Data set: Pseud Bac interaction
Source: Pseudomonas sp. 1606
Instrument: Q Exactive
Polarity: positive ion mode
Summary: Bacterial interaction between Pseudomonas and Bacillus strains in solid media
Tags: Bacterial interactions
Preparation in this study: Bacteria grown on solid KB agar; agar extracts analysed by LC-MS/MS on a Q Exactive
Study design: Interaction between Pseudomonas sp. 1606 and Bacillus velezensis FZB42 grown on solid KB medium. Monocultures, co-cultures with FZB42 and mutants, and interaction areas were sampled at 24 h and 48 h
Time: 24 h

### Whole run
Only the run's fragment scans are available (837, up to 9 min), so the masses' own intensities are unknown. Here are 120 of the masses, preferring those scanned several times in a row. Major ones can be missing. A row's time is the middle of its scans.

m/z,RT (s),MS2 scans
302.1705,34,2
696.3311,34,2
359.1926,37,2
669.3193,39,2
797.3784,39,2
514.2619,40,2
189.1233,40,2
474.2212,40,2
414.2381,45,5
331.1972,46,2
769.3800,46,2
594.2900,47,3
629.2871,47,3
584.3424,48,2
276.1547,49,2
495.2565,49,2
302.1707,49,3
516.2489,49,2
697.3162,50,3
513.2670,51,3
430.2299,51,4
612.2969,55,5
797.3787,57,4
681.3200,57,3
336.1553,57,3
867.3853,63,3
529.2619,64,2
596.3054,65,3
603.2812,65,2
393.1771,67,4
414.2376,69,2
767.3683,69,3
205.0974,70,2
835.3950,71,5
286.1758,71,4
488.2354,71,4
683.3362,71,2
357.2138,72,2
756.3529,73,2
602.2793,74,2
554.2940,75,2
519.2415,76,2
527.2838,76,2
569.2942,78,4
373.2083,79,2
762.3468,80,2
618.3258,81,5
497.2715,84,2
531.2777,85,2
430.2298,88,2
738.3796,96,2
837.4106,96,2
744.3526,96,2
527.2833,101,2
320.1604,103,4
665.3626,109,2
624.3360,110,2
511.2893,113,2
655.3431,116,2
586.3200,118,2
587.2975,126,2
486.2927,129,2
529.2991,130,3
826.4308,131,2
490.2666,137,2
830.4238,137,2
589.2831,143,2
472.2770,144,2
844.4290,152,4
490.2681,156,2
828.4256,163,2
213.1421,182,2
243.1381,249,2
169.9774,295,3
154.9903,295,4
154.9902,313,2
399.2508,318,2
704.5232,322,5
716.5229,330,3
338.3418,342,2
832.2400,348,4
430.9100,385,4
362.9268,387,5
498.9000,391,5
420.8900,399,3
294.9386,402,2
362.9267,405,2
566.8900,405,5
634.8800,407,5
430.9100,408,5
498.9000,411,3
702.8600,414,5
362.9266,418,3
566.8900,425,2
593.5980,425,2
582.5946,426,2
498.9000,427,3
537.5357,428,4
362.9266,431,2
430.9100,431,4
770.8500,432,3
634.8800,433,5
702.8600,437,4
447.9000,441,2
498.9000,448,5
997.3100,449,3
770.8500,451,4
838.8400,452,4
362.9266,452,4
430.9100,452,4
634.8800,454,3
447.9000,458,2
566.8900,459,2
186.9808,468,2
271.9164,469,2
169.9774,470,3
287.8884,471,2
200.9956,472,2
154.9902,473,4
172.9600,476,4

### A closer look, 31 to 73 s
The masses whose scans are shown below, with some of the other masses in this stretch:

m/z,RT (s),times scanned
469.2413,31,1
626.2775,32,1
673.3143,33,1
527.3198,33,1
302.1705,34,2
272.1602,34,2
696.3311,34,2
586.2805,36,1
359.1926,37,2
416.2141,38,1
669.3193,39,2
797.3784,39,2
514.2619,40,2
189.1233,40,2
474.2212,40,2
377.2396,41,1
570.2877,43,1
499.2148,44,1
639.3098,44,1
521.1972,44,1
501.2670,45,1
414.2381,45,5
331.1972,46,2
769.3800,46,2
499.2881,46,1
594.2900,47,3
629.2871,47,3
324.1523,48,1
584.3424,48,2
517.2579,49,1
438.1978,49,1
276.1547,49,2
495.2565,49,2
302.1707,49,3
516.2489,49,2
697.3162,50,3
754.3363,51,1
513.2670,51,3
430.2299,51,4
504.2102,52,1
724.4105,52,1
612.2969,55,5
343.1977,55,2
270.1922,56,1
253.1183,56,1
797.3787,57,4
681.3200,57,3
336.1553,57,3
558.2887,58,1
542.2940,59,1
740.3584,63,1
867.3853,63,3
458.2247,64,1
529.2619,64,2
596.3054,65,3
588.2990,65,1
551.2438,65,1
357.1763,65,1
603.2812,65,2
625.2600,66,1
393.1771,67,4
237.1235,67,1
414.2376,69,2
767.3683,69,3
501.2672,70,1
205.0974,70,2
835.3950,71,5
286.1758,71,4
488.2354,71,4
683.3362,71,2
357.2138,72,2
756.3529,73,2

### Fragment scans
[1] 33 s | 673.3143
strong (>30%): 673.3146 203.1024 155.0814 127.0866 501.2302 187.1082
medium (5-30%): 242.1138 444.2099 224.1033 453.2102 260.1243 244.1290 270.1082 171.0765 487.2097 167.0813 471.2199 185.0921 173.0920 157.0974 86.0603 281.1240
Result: By mass alone: 173.0920 C7H13N2O3+, 171.0765 C7H11N2O3+, 167.0813 C8H11N2O2+, 157.0974 C7H13N2O2+, 86.0603 C4H8NO+.

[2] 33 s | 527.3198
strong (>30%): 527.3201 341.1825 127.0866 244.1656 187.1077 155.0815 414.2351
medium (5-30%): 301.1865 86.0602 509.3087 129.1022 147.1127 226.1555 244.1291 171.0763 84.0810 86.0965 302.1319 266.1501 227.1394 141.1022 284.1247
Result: Neutral losses: H2O to 509.3087. By mass alone: 171.0763 C7H11N2O3+, 147.1127 C6H15N2O2+, 141.1022 C7H13N2O+, 129.1022 C6H13N2O+, 86.0965 C5H12N+, 86.0602 C4H8NO+, 84.0810 C5H10N+. Commonly read as 86.0965 (leucine or isoleucine immonium), 84.0810 (lysine or pipecolate immonium), though other structures fit. Tentative formulas, best first: C24H43N6O7+ 0.19.

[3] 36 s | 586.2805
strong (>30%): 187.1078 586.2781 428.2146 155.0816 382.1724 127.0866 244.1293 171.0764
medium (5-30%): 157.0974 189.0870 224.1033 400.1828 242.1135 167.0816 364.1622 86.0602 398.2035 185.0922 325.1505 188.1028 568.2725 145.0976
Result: By mass alone: 171.0764 C7H11N2O3+, 167.0816 C8H11N2O2+, 157.0974 C7H13N2O2+, 145.0976 C6H13N2O2+, 86.0602 C4H8NO+. Tentative formulas, best first: C27H44N3O9S+ 0.19.

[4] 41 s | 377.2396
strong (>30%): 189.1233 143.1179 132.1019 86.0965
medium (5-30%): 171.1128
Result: Ion formula C16H33N4O6+; adduct and structure open. Estimated probability 0.98. Class: Carboxylic acids and derivatives.
Peak formulas, by exact mass:
189.1233: C8H17N2O3+
171.1128: C8H15N2O2+
143.1179: C7H15N2O+
132.1019: C6H14NO2+
86.0965: C5H12N+

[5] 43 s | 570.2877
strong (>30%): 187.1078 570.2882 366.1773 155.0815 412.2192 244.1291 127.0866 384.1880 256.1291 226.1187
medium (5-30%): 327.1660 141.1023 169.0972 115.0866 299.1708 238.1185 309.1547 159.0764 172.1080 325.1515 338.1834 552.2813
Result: Ion C24H40N7O9+, likely [M+H]+ of C24H39N7O9; structure open. Estimated probability 0.96.
Peak formulas, by exact mass:
570.2882: precursor
412.2192: C18H30N5O6+
384.1880: C16H26N5O6+
366.1773: C16H24N5O5+
325.1515: C14H21N4O5+
309.1547: C13H25O8+
256.1291: C11H18N3O4+
244.1291: C10H18N3O4+
238.1185: C11H16N3O3+
226.1187: C10H16N3O3+
187.1078: C8H15N2O3+
172.1080: C7H14N3O2+
169.0972: C8H13N2O2+
159.0764: C6H11N2O3+
141.1023: C7H13N2O+
115.0866: C5H11N2O+

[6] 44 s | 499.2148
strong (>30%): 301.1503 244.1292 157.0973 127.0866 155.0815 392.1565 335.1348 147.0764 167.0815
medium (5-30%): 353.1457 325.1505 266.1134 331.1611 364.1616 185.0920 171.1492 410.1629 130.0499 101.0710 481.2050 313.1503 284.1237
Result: Ion C20H31N6O9+, likely [M+H]+ of C20H30N6O9; structure open. Estimated probability 0.99. Class: Polypeptides.
Candidates for C20H30N6O9 [M+H]+, with the chance of each:
CC(NC(=O)CNC(=O)C(CO)NC(=O)C1CCCN1C(=O)CNC(=O)C1CCC(=O)N1)C(=O)O (in silico) (15%)
other (85%)
Peak formulas, by exact mass:
481.2050: C20H29N6O8+ (H2O lost)
392.1565: C17H22N5O6+
353.1457: C15H21N4O6+
331.1611: C13H23N4O6+
284.1237: C12H18N3O5+
266.1134: C12H16N3O4+
244.1292: C10H18N3O4+
185.0920: C8H13N2O3+
171.1492: C9H19N2O+
167.0815: C8H11N2O2+
157.0973: C7H13N2O2+
147.0764: C5H11N2O3+
130.0499: C5H8NO3+
101.0710: C4H9N2O+

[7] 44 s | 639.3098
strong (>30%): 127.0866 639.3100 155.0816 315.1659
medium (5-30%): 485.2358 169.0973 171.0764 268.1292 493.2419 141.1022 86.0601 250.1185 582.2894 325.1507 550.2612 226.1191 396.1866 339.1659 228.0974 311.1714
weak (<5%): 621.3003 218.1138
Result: Ion C27H43N8O10+, likely [M+H]+ of C27H42N8O10; structure open. Estimated probability 0.93. Class: Polypeptides.
Candidates for C27H42N8O10 [M+H]+, with the chance of each:
CC(NC(=O)CNC(=O)C(C)NC(=O)C1CCCN1C(=O)CNC(=O)C1CC(O)CN1C(=O)C1CCCN1C(=O)CN)C(=O)O (in silico) (15%)
other (85%)
Peak formulas, by exact mass:
639.3100: precursor
621.3003: C27H41N8O9+ (H2O lost)
582.2894: C25H40N7O9+ (C2H3NO lost)
550.2612: C24H36N7O8+ (C3H7NO2 lost)
485.2358: C20H33N6O8+
325.1507: C14H21N4O5+
311.1714: C14H23N4O4+
268.1292: C12H18N3O4+
250.1185: C12H16N3O3+
228.0974: C9H14N3O4+
226.1191: C10H16N3O3+
218.1138: C8H16N3O4+
171.0764: C7H11N2O3+
169.0973: C8H13N2O2+
141.1022: C7H13N2O+
86.0601: C4H8NO+

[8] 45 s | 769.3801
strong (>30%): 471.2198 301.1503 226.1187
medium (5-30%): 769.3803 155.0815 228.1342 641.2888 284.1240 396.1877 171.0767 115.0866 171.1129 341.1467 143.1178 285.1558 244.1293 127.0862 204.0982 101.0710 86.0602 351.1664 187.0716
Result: By mass alone: 171.1129 C8H15N2O2+, 171.0767 C7H11N2O3+, 143.1178 C7H15N2O+, 115.0866 C5H11N2O+, 101.0710 C4H9N2O+, 86.0602 C4H8NO+.

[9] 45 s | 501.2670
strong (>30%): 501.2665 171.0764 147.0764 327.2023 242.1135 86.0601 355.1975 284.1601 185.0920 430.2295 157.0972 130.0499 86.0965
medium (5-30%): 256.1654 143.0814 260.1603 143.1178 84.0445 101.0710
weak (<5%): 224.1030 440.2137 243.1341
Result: Ion C21H37N6O8+, likely [M+H]+ of C21H36N6O8; structure open. Estimated probability 0.95.
Peak formulas, by exact mass:
501.2665: precursor
440.2137: C19H30N5O7+ (C2H7NO lost)
430.2295: C18H32N5O7+ (C3H5NO lost)
355.1975: C16H27N4O5+
284.1601: C13H22N3O4+
260.1603: C11H22N3O4+
256.1654: C12H22N3O3+
243.1341: C11H19N2O4+
242.1135: C10H16N3O4+
224.1030: C10H14N3O3+
185.0920: C8H13N2O3+
171.0764: C7H11N2O3+
157.0972: C7H13N2O2+
147.0764: C5H11N2O3+
143.1178: C7H15N2O+
143.0814: C6H11N2O2+
130.0499: C5H8NO3+
101.0710: C4H9N2O+
86.0965: C5H12N+
86.0601: C4H8NO+
84.0445: C4H6NO+

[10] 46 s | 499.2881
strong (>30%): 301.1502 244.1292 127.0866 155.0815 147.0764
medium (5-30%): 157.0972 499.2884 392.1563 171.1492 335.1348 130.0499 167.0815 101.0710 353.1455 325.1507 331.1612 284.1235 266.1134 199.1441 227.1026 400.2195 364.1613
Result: Ion C22H39N6O7+, likely [M+H]+ of C22H38N6O7; structure open. Estimated probability 0.91. Class: Polypeptides.
Candidates for C22H38N6O7 [M+H]+, with the chance of each:
CC(C)C(N)C(=O)NC(C(=O)NCC(=O)N1CCCC1C(=O)NC(CCC(N)=O)C(=O)O)C(C)C (in silico) (17%)
other (83%)
Peak formulas, by exact mass:
499.2884: precursor
400.2195: C17H30N5O6+ (C5H9NO lost)
353.1455: C15H21N4O6+
331.1612: C13H23N4O6+
325.1507: C14H21N4O5+
301.1502: C12H21N4O5+
284.1235: C12H18N3O5+
266.1134: C12H16N3O4+
244.1292: C10H18N3O4+
227.1026: C10H15N2O4+
199.1441: C10H19N2O2+
171.1492: C9H19N2O+
167.0815: C8H11N2O2+
157.0972: C7H13N2O2+
147.0764: C5H11N2O3+
130.0499: C5H8NO3+
101.0710: C4H9N2O+

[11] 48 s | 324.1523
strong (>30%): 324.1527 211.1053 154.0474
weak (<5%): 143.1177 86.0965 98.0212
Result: Ion C13H23N3NaO5+, likely [M+Na]+ of C13H23N3O5; structure open. Estimated probability 0.97. Class: Carboxylic acids and derivatives.
Candidates for C13H23N3O5 [M+Na]+, with the chance of each:
CC(C)CC(NC(=O)CN)C(=O)N1CC(O)CC1C(=O)O (14%)
CCC(C)C(NC(=O)CN)C(=O)N1CC(O)CC1C(=O)O (in silico) (5%)
other (81%)
Peak formulas, by exact mass:
324.1527: precursor
211.1053: C8H16N2NaO3+
154.0474: C5H9NNaO3+
143.1177: C7H15N2O+

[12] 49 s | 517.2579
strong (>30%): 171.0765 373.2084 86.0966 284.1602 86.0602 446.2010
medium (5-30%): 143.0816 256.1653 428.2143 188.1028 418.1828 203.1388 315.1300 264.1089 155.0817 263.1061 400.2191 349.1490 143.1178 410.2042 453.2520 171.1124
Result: By mass alone: 171.0765 C7H11N2O3+, 143.1178 C7H15N2O+, 143.0816 C6H11N2O2+, 86.0966 C5H12N+, 86.0602 C4H8NO+. Commonly read as 86.0966 (leucine or isoleucine immonium), though other structures fit.

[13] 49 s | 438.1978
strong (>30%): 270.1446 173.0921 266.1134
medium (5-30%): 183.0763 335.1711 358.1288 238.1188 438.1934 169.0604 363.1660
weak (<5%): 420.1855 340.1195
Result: Ion C19H28N5O7+, likely [M+H]+ of C19H27N5O7; structure open. Estimated probability 0.97. Class: Polypeptides.
Candidates for C19H27N5O7 [M+H]+, with the chance of each:
O=C(O)CNC(=O)C1CCCN1C(=O)C1CCCN1C(=O)CNC(=O)C1CCC(=O)N1 (in silico) (19%)
other (81%)
Peak formulas, by exact mass:
438.1934: precursor
363.1660: C17H23N4O5+ (C2H5NO2 lost)
335.1711: C16H23N4O4+
270.1446: C12H20N3O4+
266.1134: C12H16N3O4+
238.1188: C11H16N3O3+
183.0763: C8H11N2O3+
173.0921: C7H13N2O3+
169.0604: C7H9N2O3+

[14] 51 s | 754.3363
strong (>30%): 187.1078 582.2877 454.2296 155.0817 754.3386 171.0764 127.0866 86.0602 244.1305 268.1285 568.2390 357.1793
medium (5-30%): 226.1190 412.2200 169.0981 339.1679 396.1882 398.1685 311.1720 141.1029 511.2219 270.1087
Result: Formula only (level 4): C40H44FN7O7, [M+H]+.
Peak formulas, by exact mass:
754.3386: precursor
568.2390: C37H31FN3O2+
511.2219: C31H31N2O5+
398.1685: C16H24N5O7+
339.1679: C12H24FN4O6+
268.1285: C12H18N3O4+
187.1078: C8H15N2O3+
171.0764: C7H11N2O3+
141.1029: C7H13N2O+
86.0602: C4H8NO+

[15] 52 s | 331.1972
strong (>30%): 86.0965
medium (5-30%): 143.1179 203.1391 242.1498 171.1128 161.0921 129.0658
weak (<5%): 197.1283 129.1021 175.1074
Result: Ion C14H27N4O5+, likely [M+H]+ of C14H26N4O5; structure open. Estimated probability 0.98. Class: Polypeptides.
Candidates for C14H26N4O5 [M+H]+, with the chance of each:
CC(C)CC(NC(=O)CNC(=O)C(C)N)C(=O)NC(C)C(=O)O (in silico) (14%)
other (86%)
Peak formulas, by exact mass:
242.1498: C11H20N3O3+ (C3H7NO2 lost)
203.1391: C9H19N2O3+
171.1128: C8H15N2O2+
161.0921: C6H13N2O3+
143.1179: C7H15N2O+
129.0658: C5H9N2O2+
86.0965: C5H12N+

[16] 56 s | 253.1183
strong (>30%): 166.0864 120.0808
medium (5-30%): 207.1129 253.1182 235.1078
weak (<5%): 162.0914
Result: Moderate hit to Ser-phe, NC(CO)C(=O)NC(Cc1ccccc1)C(=O)O; C12H16N2O4 as [M+H]+. The formula is firmer than the structure. (Organic acids and derivatives > Carboxylic acids and derivatives).
Peak formulas, by exact mass:
253.1182: precursor
235.1078: C12H15N2O3+ (H2O lost)
207.1129: C11H15N2O2+ (CH2O2 lost)
166.0864: C9H12NO2+ (C3H5NO2 lost)
162.0914: C10H12NO+ (C2H5NO3 lost)
120.0808: C8H10N+

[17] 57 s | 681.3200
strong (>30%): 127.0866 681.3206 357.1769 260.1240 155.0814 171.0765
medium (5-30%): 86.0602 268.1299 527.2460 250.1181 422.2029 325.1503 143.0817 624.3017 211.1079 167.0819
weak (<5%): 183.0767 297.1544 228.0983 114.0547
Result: Ion C29H45N8O11+, likely [M+H]+ of C29H44N8O11; structure open. Estimated probability 0.94.
Candidates for C29H44N8O11 [M+H]+, with the chance of each:
CC(NC(=O)CNC(=O)C1CC(O)CN1C(=O)C1CCCN1C(=O)CNC(=O)C1CC(O)CN1C(=O)C1CCCN1C(=O)CN)C(=O)O (in silico) (16%)
other (84%)
Peak formulas, by exact mass:
681.3206: precursor
527.2460: C22H35N6O9+
297.1544: C12H25O8+
260.1240: C10H18N3O5+
250.1181: C12H16N3O3+
228.0983: C9H14N3O4+
211.1079: C10H15N2O3+
183.0767: C8H11N2O3+
171.0765: C7H11N2O3+
167.0819: C8H11N2O2+
143.0817: C6H11N2O2+
114.0547: C5H8NO2+
86.0602: C4H8NO+

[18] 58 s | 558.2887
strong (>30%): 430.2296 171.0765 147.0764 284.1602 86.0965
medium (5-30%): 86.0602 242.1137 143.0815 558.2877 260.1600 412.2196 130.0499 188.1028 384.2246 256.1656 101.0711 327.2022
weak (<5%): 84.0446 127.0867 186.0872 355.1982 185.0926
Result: Ion C23H40N7O9+, likely [M+H]+ of C23H39N7O9; structure open. Estimated probability 0.97. Class: Carboxylic acids and derivatives.
Peak formulas, by exact mass:
558.2877: precursor
430.2296: C18H32N5O7+
412.2196: C18H30N5O6+
384.2246: C17H30N5O5+
284.1602: C13H22N3O4+
260.1600: C11H22N3O4+
256.1656: C12H22N3O3+
242.1137: C10H16N3O4+
188.1028: C7H14N3O3+
186.0872: C7H12N3O3+
171.0765: C7H11N2O3+
147.0764: C5H11N2O3+
143.0815: C6H11N2O2+
130.0499: C5H8NO3+
101.0711: C4H9N2O+
86.0965: C5H12N+
86.0602: C4H8NO+
84.0446: C4H6NO+

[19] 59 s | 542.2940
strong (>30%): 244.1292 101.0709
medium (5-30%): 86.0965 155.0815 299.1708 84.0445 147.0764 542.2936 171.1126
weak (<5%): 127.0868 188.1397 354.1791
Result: By mass alone: 171.1126 C8H15N2O2+, 147.0764 C5H11N2O3+, 101.0709 C4H9N2O+, 86.0965 C5H12N+, 84.0445 C4H6NO+. Commonly read as 86.0965 (leucine or isoleucine immonium), though other structures fit.

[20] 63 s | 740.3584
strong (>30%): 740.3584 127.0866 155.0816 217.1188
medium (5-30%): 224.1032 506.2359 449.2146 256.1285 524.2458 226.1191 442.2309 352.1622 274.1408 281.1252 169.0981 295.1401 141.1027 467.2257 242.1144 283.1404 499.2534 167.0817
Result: Formula only (level 4): C40H46FN7O6, [M+H]+.
Peak formulas, by exact mass:
740.3584: precursor
506.2359: C31H29FN5O+
499.2534: C35H32FN2+
295.1401: C13H19N4O4+
256.1285: C11H18N3O4+
167.0817: C8H11N2O2+
141.1027: C7H13N2O+

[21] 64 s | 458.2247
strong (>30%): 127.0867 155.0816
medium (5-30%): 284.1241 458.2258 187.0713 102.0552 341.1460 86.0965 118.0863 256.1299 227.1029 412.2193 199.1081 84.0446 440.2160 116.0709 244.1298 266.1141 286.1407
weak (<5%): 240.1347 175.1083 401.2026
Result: Ion C19H32N5O8+, likely [M+H]+ of C19H31N5O8; structure open. Estimated probability 1.00. Class: Polypeptides.
Candidates for C19H31N5O8 [M+H]+, with the chance of each:
CC(C)C(NC(=O)CNC(=O)C(CCC(=O)O)NC(=O)C1CCCN1C(=O)CN)C(=O)O (in silico) (19%)
other (81%)
Peak formulas, by exact mass:
458.2258: precursor
412.2193: C18H30N5O6+ (CH2O2 lost)
341.1460: C14H21N4O6+
286.1407: C12H20N3O5+
284.1241: C12H18N3O5+
266.1141: C12H16N3O4+
256.1299: C11H18N3O4+
244.1298: C10H18N3O4+
240.1347: C11H18N3O3+
227.1029: C10H15N2O4+
199.1081: C9H15N2O3+
187.0713: C7H11N2O4+
175.1083: C7H15N2O3+
118.0863: C5H12NO2+
116.0709: C5H10NO2+
102.0552: C4H8NO2+
86.0965: C5H12N+
84.0446: C4H6NO+

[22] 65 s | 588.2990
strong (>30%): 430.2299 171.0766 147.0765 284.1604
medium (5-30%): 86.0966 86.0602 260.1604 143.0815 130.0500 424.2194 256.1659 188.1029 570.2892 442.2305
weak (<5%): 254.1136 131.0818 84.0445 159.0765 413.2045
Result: Ion C24H42N7O10+, likely [M+H]+ of C24H41N7O10; structure open. Estimated probability 0.88.
Peak formulas, by exact mass:
570.2892: C24H40N7O9+ (H2O lost)
442.2305: C19H32N5O7+
430.2299: C18H32N5O7+
284.1604: C13H22N3O4+
260.1604: C11H22N3O4+
256.1659: C12H22N3O3+
254.1136: C11H16N3O4+
188.1029: C7H14N3O3+
171.0766: C7H11N2O3+
147.0765: C5H11N2O3+
143.0815: C6H11N2O2+
131.0818: C5H11N2O2+
130.0500: C5H8NO3+
86.0966: C5H12N+
86.0602: C4H8NO+

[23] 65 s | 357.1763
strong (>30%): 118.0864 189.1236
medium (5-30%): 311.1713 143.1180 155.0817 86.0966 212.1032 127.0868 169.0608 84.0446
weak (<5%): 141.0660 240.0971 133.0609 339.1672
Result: Ion C15H25N4O6+, likely [M+H]+ of C15H24N4O6; structure open. Estimated probability 0.80.
Candidates, with the chance of each:
CC(NC(=O)CNC(=O)C1CCC(=O)N1)C(=O)NC(C(=O)O)C(C)C as [M+H]+ (in silico) (15%)
CC(NC(=O)CNC(=O)C(N)CCC(=O)O)C(=O)NC(C(=O)O)C(C)C as [M+H-H2O]+ (in silico) (3%)
other (82%)
Peak formulas, by exact mass:
311.1713: C14H23N4O4+ (CH2O2 lost)
212.1032: C9H14N3O3+
189.1236: C8H17N2O3+
169.0608: C7H9N2O3+
143.1180: C7H15N2O+
141.0660: C6H9N2O2+
118.0864: C5H12NO2+
86.0966: C5H12N+
84.0446: C4H6NO+

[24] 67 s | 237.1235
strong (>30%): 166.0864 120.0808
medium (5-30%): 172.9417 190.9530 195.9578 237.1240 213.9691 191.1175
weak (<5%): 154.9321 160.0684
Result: Ion C12H17N2O3+, likely [M+H]+ of C12H16N2O3; structure open. Estimated probability 0.98. Class: Carboxylic acids and derivatives.
Candidates for C12H16N2O3 [M+H]+, with the chance of each:
Ala-phe, CC(N)C(=O)NC(Cc1ccccc1)C(=O)O (30%)
other (70%)
Peak formulas, by exact mass:
237.1240: precursor
191.1175: C11H15N2O+ (CH2O2 lost)
166.0864: C9H12NO2+ (C3H5NO lost)
120.0808: C8H10N+

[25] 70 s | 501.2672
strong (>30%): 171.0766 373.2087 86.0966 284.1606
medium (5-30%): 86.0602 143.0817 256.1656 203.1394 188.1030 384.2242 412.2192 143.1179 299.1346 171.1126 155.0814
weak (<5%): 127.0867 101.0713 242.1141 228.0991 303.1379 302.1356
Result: Ion C21H37N6O8+, likely [M+H]+ of C21H36N6O8; structure open. Estimated probability 0.93. Class: Carboxylic acids and derivatives.
Candidates for C21H36N6O8 [M+H]+, with the chance of each:
CCC(C)C(NC(=O)CNC(=O)C1CC(O)CN1C(=O)C(C)NC(=O)CN)C(=O)NC(C)C(=O)O (in silico) (11%)
other (89%)
Peak formulas, by exact mass:
412.2192: C18H30N5O6+ (C3H7NO2 lost)
384.2242: C17H30N5O5+
373.2087: C16H29N4O6+
299.1346: C12H19N4O5+
284.1606: C13H22N3O4+
256.1656: C12H22N3O3+
203.1394: C9H19N2O3+
188.1030: C7H14N3O3+
171.1126: C8H15N2O2+
171.0766: C7H11N2O3+
143.1179: C7H15N2O+
143.0817: C6H11N2O2+
86.0966: C5H12N+
86.0602: C4H8NO+

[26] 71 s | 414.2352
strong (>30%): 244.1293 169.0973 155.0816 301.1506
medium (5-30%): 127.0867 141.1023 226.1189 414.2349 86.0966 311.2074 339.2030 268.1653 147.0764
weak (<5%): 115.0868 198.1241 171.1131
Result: Ion C18H32N5O6+, likely [M+H]+ of C18H31N5O6; structure open. Estimated probability 1.00. Class: Polypeptides.
Peak formulas, by exact mass:
414.2349: precursor
339.2030: C16H27N4O4+ (C2H5NO2 lost)
311.2074: C15H27N4O3+
301.1506: C12H21N4O5+
268.1653: C13H22N3O3+
244.1293: C10H18N3O4+
226.1189: C10H16N3O3+
198.1241: C9H16N3O2+
169.0973: C8H13N2O2+
147.0764: C5H11N2O3+
141.1023: C7H13N2O+
115.0868: C5H11N2O+
86.0966: C5H12N+

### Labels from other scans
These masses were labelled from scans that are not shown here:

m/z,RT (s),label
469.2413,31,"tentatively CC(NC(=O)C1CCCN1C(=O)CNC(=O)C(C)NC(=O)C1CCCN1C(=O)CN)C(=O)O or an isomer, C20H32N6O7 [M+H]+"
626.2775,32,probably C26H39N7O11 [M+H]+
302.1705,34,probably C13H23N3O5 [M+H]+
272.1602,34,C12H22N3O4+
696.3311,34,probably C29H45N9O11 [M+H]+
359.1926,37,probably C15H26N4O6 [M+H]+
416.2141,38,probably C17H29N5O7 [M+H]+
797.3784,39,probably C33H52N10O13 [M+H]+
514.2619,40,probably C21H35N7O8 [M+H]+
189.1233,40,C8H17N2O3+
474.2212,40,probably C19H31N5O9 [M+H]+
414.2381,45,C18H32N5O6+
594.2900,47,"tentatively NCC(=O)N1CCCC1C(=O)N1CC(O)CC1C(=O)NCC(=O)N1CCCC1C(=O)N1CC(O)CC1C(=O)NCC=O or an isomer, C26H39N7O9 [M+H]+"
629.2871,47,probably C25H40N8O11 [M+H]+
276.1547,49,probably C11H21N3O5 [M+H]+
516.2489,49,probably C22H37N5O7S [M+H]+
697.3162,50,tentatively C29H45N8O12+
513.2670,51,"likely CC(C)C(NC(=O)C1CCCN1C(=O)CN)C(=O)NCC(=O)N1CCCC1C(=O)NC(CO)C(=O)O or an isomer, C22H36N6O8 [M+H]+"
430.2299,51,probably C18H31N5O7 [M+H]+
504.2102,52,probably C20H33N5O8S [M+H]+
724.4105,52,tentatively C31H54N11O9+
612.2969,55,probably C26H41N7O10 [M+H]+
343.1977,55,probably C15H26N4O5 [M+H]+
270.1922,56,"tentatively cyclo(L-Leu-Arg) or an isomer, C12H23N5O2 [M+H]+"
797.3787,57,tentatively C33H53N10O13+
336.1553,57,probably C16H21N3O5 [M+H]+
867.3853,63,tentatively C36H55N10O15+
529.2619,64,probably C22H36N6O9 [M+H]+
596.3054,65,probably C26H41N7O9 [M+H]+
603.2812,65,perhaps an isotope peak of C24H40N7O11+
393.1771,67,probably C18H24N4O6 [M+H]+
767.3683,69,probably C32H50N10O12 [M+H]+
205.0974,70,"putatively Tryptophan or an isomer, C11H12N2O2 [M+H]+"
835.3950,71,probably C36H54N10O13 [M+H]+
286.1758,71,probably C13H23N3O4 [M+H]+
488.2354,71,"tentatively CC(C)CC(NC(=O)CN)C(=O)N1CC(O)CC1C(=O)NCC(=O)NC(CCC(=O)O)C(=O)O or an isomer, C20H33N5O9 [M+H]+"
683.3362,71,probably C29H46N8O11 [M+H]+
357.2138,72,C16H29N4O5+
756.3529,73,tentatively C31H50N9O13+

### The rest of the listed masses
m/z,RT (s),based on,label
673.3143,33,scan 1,unlabelled
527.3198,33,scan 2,unlabelled
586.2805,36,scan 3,unlabelled
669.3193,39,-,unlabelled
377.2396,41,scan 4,C16H33N4O6+
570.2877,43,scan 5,probably C24H39N7O9 [M+H]+
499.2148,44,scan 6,probably C20H30N6O9 [M+H]+
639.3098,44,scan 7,probably C27H42N8O10 [M+H]+
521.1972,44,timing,probably [M+Na]+ of the molecule that gives 499.2148 (C20H30N6O9)
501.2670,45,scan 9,probably C21H36N6O8 [M+H]+
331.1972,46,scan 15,probably C14H26N4O5 [M+H]+
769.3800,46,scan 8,unlabelled
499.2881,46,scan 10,probably C22H38N6O7 [M+H]+
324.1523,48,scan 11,probably C13H23N3O5 [M+Na]+
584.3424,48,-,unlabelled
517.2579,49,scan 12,unlabelled
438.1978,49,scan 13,probably C19H27N5O7 [M+H]+
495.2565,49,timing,probably [M+H-H2O]+ of the molecule that gives 513.2670 (C22H36N6O8)
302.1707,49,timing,probably [M+H]+ of the molecule that gives 324.1523 (C13H23N3O5)
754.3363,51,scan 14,probably C40H44FN7O7 [M+H]+
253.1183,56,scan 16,"tentatively Ser-phe or an isomer, C12H16N2O4 [M+H]+"
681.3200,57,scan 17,probably C29H44N8O11 [M+H]+
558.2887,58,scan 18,probably C23H39N7O9 [M+H]+
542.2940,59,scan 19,unlabelled
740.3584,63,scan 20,probably C40H46FN7O6 [M+H]+
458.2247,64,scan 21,probably C19H31N5O8 [M+H]+
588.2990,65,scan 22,probably C24H41N7O10 [M+H]+
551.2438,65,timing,probably [M+Na]+ of the molecule that gives 529.2619 (C22H36N6O9)
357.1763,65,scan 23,probably C15H24N4O6 [M+H]+
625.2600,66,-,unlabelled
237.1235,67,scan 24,probably C12H16N2O3 [M+H]+
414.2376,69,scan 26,probably C18H31N5O6 [M+H]+
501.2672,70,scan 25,probably C21H36N6O8 [M+H]+

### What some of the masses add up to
- At 44 s, 2 masses probably come from one molecule, C20H30N6O9: 499.2148 [M+H]+ and 521.1972 [M+Na]+.
- At 48 s, 2 masses probably come from one molecule, C13H23N3O5: 324.1523 [M+Na]+ and 302.1707 [M+H]+.
- At 51 s, 2 masses probably come from one molecule, likely CC(C)C(NC(=O)C1CCCN1C(=O)CN)C(=O)NCC(=O)N1CCCC1C(=O)NC(CO)C(=O)O or an isomer (C22H36N6O8): 513.2670 [M+H]+ and 495.2565 [M+H-H2O]+.
- At 64 s, 2 masses probably come from one molecule, C22H36N6O9: 529.2619 [M+H]+ and 551.2438 [M+Na]+.